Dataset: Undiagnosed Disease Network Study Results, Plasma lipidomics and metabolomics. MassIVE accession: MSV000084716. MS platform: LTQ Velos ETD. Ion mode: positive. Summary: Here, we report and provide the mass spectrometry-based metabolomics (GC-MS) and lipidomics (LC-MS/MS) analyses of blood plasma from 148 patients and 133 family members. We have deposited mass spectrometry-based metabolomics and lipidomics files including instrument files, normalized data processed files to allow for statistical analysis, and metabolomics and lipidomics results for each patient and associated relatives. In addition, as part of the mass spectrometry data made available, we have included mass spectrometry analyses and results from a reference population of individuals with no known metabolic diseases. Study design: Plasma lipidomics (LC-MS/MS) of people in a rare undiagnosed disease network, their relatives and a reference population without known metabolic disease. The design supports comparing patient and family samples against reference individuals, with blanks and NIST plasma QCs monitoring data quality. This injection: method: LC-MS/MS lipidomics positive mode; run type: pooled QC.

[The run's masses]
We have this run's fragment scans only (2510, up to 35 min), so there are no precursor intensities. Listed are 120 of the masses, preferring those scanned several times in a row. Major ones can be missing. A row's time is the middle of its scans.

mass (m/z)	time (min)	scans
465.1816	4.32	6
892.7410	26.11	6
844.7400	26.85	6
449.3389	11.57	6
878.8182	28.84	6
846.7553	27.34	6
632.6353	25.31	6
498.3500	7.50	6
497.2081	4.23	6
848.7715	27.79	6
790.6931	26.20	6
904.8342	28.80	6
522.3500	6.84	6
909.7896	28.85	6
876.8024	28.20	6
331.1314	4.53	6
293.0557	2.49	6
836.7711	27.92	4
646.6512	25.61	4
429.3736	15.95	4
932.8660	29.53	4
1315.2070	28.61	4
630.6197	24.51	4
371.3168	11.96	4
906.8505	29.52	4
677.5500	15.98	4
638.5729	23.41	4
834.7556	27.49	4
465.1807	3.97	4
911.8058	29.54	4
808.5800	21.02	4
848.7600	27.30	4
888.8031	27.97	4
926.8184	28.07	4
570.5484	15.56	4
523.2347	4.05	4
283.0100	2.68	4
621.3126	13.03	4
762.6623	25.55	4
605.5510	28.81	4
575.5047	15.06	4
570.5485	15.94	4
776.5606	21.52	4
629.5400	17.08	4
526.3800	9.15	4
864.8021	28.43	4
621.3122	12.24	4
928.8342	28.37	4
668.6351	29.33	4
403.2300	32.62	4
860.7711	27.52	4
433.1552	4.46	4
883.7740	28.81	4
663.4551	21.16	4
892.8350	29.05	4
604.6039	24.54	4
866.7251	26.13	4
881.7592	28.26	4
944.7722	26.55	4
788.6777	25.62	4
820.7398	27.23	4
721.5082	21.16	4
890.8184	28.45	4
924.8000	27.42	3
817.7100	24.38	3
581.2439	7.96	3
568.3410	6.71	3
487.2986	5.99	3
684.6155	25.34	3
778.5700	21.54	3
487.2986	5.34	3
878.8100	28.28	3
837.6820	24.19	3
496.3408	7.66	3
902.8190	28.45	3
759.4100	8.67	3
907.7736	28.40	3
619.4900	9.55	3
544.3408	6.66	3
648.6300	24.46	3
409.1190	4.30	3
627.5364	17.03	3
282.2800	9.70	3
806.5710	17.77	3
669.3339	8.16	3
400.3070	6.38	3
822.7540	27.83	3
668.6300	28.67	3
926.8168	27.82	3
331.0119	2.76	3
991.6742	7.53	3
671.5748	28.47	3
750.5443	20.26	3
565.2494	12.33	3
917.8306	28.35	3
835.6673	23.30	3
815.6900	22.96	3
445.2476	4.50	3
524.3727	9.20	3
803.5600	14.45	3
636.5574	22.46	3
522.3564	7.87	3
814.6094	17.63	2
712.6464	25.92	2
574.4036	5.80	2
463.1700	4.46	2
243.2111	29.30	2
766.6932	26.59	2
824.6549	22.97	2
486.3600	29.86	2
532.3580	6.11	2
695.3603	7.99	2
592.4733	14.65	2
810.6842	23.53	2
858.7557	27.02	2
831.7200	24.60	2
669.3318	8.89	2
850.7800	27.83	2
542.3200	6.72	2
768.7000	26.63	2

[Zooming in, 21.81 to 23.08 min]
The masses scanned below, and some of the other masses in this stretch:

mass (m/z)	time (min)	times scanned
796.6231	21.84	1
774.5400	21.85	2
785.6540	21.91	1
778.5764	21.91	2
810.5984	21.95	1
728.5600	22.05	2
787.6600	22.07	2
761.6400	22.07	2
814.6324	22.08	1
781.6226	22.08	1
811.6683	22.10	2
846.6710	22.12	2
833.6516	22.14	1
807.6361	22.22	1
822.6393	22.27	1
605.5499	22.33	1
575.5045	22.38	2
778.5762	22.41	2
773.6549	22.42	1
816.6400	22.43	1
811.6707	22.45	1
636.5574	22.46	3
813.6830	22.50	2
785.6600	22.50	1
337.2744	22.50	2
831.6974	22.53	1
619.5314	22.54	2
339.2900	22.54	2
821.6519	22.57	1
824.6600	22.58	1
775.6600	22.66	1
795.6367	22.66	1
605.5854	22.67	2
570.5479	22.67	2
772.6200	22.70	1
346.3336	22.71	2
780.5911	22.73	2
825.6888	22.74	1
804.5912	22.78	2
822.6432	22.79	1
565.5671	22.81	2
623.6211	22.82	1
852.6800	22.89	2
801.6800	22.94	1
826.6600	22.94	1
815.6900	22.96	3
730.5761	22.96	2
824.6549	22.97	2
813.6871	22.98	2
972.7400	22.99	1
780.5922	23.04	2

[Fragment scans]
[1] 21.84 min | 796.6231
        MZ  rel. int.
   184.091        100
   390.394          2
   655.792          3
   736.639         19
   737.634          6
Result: Best ion formula, uncertain: C46H87NO7P+. Some main peaks are unassigned, so the spectrum may be mixed.

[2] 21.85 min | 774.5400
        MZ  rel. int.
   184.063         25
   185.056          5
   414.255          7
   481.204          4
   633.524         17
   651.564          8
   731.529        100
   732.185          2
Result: Best ion formula, uncertain: C43H78NNaO7P+. This scan alone may not settle the call.

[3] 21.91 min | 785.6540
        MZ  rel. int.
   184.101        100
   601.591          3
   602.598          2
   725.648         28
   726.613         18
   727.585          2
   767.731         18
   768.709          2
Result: Likely the lipid SM 40:2;O2 (C45H89N2O6P, [M+H]+). Confidence 0.82.

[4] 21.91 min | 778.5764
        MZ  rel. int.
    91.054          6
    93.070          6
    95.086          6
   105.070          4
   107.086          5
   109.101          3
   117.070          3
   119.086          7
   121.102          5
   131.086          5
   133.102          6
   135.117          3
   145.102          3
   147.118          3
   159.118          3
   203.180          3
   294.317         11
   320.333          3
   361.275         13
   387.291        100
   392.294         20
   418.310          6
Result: Ion formula C45H81NO7P+; adduct and structure open. Confidence 1.00. Class: Glycerophospholipids.
Fragment ions:
91.054 = C7H7+
93.070 = C7H9+
95.086 = C7H11+
105.070 = C8H9+
107.086 = C8H11+
119.086 = C9H11+
121.102 = C9H13+
131.086 = C10H11+
133.102 = C10H13+
294.317 = C20H40N+
361.275 = C23H37O3+
387.291 = C25H39O3+
392.294 = C20H43NO4P+

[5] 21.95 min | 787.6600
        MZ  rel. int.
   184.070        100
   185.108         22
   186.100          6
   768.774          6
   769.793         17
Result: Best ion formula, uncertain: C45H90N2O6P+. What was isolated is the M+2 isotope of that ion.

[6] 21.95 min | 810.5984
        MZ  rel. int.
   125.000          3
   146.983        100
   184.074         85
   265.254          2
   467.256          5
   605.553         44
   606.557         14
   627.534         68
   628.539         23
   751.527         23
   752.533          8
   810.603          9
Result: Ion formula C44H86NNaO8P+; adduct and structure open. This scan alone may not settle the call. Confidence 0.91.
Fragment ions:
146.983 = C2H5NaO4P+
467.256 = C23H41NaO6P+
605.553 = C39H73O4+
751.527 = C41H77NaO8P+ loss of C3H9N
810.603 = precursor

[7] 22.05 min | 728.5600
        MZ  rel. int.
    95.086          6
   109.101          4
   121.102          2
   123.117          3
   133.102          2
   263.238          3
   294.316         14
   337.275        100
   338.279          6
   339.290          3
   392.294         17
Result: Ion formula C41H79NO7P+; adduct and structure open. Confidence 1.00. Class: Glycerophospholipids.
Fragment ions:
95.086 = C7H11+
109.101 = C8H13+
294.316 = C20H40N+
337.275 = C21H37O3+
392.294 = C20H43NO4P+

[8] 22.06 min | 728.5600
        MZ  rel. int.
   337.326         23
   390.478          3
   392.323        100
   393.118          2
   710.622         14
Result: Ion formula C41H79NO7P+; adduct and structure open. Confidence 0.97. Class: Glycerophospholipids. This scan alone may not settle the call.

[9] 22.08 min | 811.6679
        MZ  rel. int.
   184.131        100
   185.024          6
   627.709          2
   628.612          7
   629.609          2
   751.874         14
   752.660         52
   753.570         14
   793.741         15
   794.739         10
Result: Best ion formula, uncertain: C47H92N2O6P+. This scan alone may not settle the call. Some main peaks are unassigned, so the spectrum may be mixed.

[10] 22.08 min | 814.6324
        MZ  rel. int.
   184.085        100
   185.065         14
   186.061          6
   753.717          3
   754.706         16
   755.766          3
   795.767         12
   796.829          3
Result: Best ion formula, uncertain: C46H89NO8P+. This scan alone may not settle the call.

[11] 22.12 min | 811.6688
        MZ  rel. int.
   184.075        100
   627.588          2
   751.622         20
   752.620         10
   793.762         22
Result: Fragments are those of a sphingomyelin. Mass fits SM 42:3;O2, C47H91N2O6P, as [M+H]+.
Fragment ions:
184.075 = C5H15NO4P+

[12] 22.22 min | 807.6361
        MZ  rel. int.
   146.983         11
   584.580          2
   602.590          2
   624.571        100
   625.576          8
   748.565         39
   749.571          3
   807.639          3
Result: Tentatively the lipid SM 40:2;O2 (C45H89N2O6P, [M+Na]+). Confidence 0.51.
Fragment ions:
146.983 = C2H5NaO4P+
748.565 = C42H80NNaO6P+ loss of C3H9N
807.639 = precursor

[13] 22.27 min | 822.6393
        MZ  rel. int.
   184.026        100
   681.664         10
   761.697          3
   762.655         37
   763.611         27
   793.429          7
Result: Best ion formula, uncertain: C48H89NO7P+. This scan alone may not settle the call. Some main peaks are unassigned, so the spectrum may be mixed.

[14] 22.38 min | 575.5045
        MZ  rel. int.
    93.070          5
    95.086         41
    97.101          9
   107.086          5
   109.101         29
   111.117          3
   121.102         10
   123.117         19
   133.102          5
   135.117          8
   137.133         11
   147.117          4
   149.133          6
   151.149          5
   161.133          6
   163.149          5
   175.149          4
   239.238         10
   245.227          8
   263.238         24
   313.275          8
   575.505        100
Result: Ion formula C37H67O4+; adduct and structure open. Confidence 0.99. Class: Glycerolipids.
Fragment ions:
93.070 = C7H9+
95.086 = C7H11+
97.101 = C7H13+
107.086 = C8H11+
109.101 = C8H13+
111.117 = C8H15+
121.102 = C9H13+
123.117 = C9H15+
133.102 = C10H13+
135.117 = C10H15+
137.133 = C10H17+
147.117 = C11H15+
149.133 = C11H17+
151.149 = C11H19+
161.133 = C12H17+
163.149 = C12H19+
175.149 = C13H19+
239.238 = C16H31O+
245.227 = C18H29+
263.238 = C18H31O+
313.275 = C19H37O3+
575.505 = precursor

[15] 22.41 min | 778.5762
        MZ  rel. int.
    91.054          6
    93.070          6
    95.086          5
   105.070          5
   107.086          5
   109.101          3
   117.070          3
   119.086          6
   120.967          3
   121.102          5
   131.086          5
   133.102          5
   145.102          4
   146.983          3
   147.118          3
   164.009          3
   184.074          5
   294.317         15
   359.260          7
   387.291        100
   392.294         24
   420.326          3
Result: Ion formula C45H81NO7P+; adduct and structure open. Confidence 1.00. Class: Glycerophospholipids.
Fragment ions:
91.054 = C7H7+
93.070 = C7H9+
95.086 = C7H11+
105.070 = C8H9+
107.086 = C8H11+
119.086 = C9H11+
121.102 = C9H13+
131.086 = C10H11+
133.102 = C10H13+
184.074 = C5H15NO4P+
294.317 = C20H40N+
359.260 = C23H35O3+
387.291 = C25H39O3+

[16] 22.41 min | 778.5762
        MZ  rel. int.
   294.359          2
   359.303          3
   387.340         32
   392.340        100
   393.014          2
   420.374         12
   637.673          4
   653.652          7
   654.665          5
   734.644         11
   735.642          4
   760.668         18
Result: Best ion formula, uncertain: C45H81NO7P+. This scan alone may not settle the call.

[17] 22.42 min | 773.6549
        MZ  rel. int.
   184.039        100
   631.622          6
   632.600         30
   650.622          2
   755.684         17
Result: Best ion formula, uncertain: C44H90N2O6P+. This scan alone may not settle the call.

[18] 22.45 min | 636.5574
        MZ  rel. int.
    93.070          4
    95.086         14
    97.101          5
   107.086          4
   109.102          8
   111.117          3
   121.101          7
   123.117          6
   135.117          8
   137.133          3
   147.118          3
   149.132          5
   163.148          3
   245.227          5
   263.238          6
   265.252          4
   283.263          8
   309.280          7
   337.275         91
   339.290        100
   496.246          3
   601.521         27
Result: The fragments point to diacylglycerol: DG 18:1_18:2, C39H70O5, [M+NH4]+. Double-bond positions are not determined.
Fragment ions:
93.070 = C7H9+
95.086 = C7H11+
97.101 = C7H13+
107.086 = C8H11+
109.102 = C8H13+
121.101 = C9H13+
123.117 = C9H15+
135.117 = C10H15+
149.132 = C11H17+
245.227 = C18H29+
263.238 = C18H31O+
265.252 = C18H33O+
283.263 = C18H35O2+
309.280 = C20H37O2+
337.275 = C21H37O3+
339.290 = C21H39O3+
601.521 = C39H69O4+ loss of H2O + NH3

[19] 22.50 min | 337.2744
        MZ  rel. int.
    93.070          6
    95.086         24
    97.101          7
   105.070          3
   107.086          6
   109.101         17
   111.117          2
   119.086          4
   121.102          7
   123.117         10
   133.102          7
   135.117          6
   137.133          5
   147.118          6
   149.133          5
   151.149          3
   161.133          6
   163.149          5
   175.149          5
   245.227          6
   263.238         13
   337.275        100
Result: Ion formula C21H37O3+; adduct and structure open. Confidence 1.00.
Fragment ions:
93.070 = C7H9+
95.086 = C7H11+
97.101 = C7H13+
105.070 = C8H9+
107.086 = C8H11+
109.101 = C8H13+
111.117 = C8H15+
119.086 = C9H11+
121.102 = C9H13+
123.117 = C9H15+
133.102 = C10H13+
135.117 = C10H15+
137.133 = C10H17+
147.118 = C11H15+ loss of C10H22O3
149.133 = C11H17+ loss of C10H20O3
151.149 = C11H19+ loss of C10H18O3
161.133 = C12H17+ loss of C9H20O3
163.149 = C12H19+ loss of C9H18O3
175.149 = C13H19+ loss of C8H18O3
245.227 = C18H29+ loss of C3H8O3
263.238 = C18H31O+ loss of C3H6O2
337.275 = precursor

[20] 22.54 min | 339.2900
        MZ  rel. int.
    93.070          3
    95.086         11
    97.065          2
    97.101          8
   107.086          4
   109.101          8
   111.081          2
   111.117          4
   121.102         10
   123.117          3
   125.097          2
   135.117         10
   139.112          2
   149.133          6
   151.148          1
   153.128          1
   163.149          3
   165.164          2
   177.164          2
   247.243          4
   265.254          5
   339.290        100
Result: [M+H-H2O]+ of MG 18:1, C21H40O4; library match, given at the level the spectrum supports. Compound class: monoacylglycerol.
Fragment ions:
93.070 = C7H9+
95.086 = C7H11+
97.065 = C6H9O+
97.101 = C7H13+
107.086 = C8H11+
109.101 = C8H13+
111.081 = C7H11O+
111.117 = C8H15+
121.102 = C9H13+
123.117 = C9H15+
125.097 = C8H13O+
135.117 = C10H15+
139.112 = C9H15O+
149.133 = C11H17+ loss of C10H22O3
151.148 = C11H19+ loss of C10H20O3
153.128 = C10H17O+ loss of C11H22O2
163.149 = C12H19+ loss of C9H20O3
165.164 = C12H21+ loss of C9H18O3
177.164 = C13H21+ loss of C8H18O3
247.243 = C18H31+ loss of C3H8O3
265.254 = C18H33O+ loss of C3H6O2
339.290 = precursor

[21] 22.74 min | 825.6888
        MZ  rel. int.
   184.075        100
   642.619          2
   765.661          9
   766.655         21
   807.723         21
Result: Formula only (level 4): ion C48H94N2O6P+; adduct uncertain.

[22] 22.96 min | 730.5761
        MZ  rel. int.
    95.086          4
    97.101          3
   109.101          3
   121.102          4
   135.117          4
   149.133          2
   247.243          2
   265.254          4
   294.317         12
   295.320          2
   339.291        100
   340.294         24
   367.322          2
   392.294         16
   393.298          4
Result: Ion formula C41H81NO7P+; adduct and structure open. Confidence 0.99. Class: Glycerophospholipids.
Fragment ions:
294.317 = C20H40N+
339.291 = C21H39O3+

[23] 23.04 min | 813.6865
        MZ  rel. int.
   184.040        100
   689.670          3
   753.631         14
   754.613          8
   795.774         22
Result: Ion C47H94N2O6P+, likely [M+H]+ of C47H93N2O6P; structure open. Confidence 0.98. Class: Sphingolipids.
Fragment ions:
184.040 = C11H6NO2+
753.631 = C44H86N2O5P+ loss of C3H8O
754.613 = C44H85NO6P+ loss of C3H9N

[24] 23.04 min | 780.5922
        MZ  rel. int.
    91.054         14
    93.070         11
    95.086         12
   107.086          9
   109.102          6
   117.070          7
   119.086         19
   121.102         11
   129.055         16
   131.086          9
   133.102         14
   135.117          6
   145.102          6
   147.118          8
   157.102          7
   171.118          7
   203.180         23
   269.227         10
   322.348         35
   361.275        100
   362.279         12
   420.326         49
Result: Ion formula C45H83NO7P+; adduct and structure open. Confidence 1.00. Class: Glycerophospholipids.
Fragment ions:
91.054 = C7H7+
93.070 = C7H9+
95.086 = C7H11+
107.086 = C8H11+
109.102 = C8H13+
117.070 = C9H9+
119.086 = C9H11+
121.102 = C9H13+
129.055 = C6H9O3+
131.086 = C10H11+
133.102 = C10H13+
135.117 = C10H15+
145.102 = C11H13+
147.118 = C11H15+
157.102 = C12H13+
171.118 = C13H15+
203.180 = C15H23+
269.227 = C20H29+
322.348 = C22H44N+
361.275 = C23H37O3+

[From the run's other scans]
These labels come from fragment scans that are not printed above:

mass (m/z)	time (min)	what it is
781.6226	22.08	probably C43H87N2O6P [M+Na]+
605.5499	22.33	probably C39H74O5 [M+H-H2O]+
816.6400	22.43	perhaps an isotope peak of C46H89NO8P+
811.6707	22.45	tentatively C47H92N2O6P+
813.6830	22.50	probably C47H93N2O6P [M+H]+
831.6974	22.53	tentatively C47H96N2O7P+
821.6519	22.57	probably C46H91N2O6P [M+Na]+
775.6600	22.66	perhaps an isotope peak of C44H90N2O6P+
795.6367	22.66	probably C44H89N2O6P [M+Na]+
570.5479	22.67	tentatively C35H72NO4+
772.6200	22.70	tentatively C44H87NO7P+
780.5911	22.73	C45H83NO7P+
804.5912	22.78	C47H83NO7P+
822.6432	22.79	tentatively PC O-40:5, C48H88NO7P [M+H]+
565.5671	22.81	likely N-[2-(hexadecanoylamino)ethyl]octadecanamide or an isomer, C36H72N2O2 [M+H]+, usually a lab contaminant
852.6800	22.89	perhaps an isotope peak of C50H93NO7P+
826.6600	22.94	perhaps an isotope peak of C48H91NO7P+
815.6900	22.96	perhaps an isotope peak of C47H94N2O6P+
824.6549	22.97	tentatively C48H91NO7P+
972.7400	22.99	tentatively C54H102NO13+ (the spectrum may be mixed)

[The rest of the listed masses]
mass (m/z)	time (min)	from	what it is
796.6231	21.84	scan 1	tentatively C46H87NO7P+ (the spectrum may be mixed)
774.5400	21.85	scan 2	tentatively C43H78NNaO7P+
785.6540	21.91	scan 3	likely SM 40:2;O2, C45H89N2O6P [M+H]+
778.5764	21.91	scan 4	C45H81NO7P+
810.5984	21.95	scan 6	probably C44H86NNaO8P+
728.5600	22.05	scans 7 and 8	C41H79NO7P+
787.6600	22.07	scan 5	perhaps an isotope peak of C45H90N2O6P+
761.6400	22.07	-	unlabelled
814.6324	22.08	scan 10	tentatively C46H89NO8P+
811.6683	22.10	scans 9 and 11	SM 42:3;O2, C47H91N2O6P [M+H]+
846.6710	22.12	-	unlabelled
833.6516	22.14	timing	probably [M+Na]+ of the molecule that gives 811.6683 (SM 42:3;O2)
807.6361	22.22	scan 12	tentatively SM 40:2;O2, C45H89N2O6P [M+Na]+
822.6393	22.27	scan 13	tentatively C48H89NO7P+ (the spectrum may be mixed)
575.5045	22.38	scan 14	C37H67O4+
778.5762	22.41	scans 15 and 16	C45H81NO7P+
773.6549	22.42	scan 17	tentatively C44H90N2O6P+
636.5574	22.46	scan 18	DG 18:1_18:2, C39H70O5 [M+NH4]+
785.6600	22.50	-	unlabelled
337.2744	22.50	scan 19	C21H37O3+
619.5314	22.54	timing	probably [M+H]+ of the molecule that gives 636.5574 (DG 18:1_18:2)
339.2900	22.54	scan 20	putatively MG 18:1, C21H40O4 [M+H-H2O]+
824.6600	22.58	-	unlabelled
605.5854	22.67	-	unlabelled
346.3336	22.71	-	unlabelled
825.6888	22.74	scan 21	C48H94N2O6P+
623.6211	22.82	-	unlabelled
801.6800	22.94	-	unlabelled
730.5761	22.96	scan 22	C41H81NO7P+
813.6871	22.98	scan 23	probably C47H93N2O6P [M+H]+
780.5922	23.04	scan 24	C45H83NO7P+

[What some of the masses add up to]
- At 22.10 min, 2 masses probably come from one molecule, SM 42:3;O2 (C47H91N2O6P): 811.6683 [M+H]+ and 833.6516 [M+Na]+.
- At 22.46 min, 2 masses probably come from one molecule, DG 18:1_18:2 (C39H70O5): 636.5574 [M+NH4]+ and 619.5314 [M+H]+.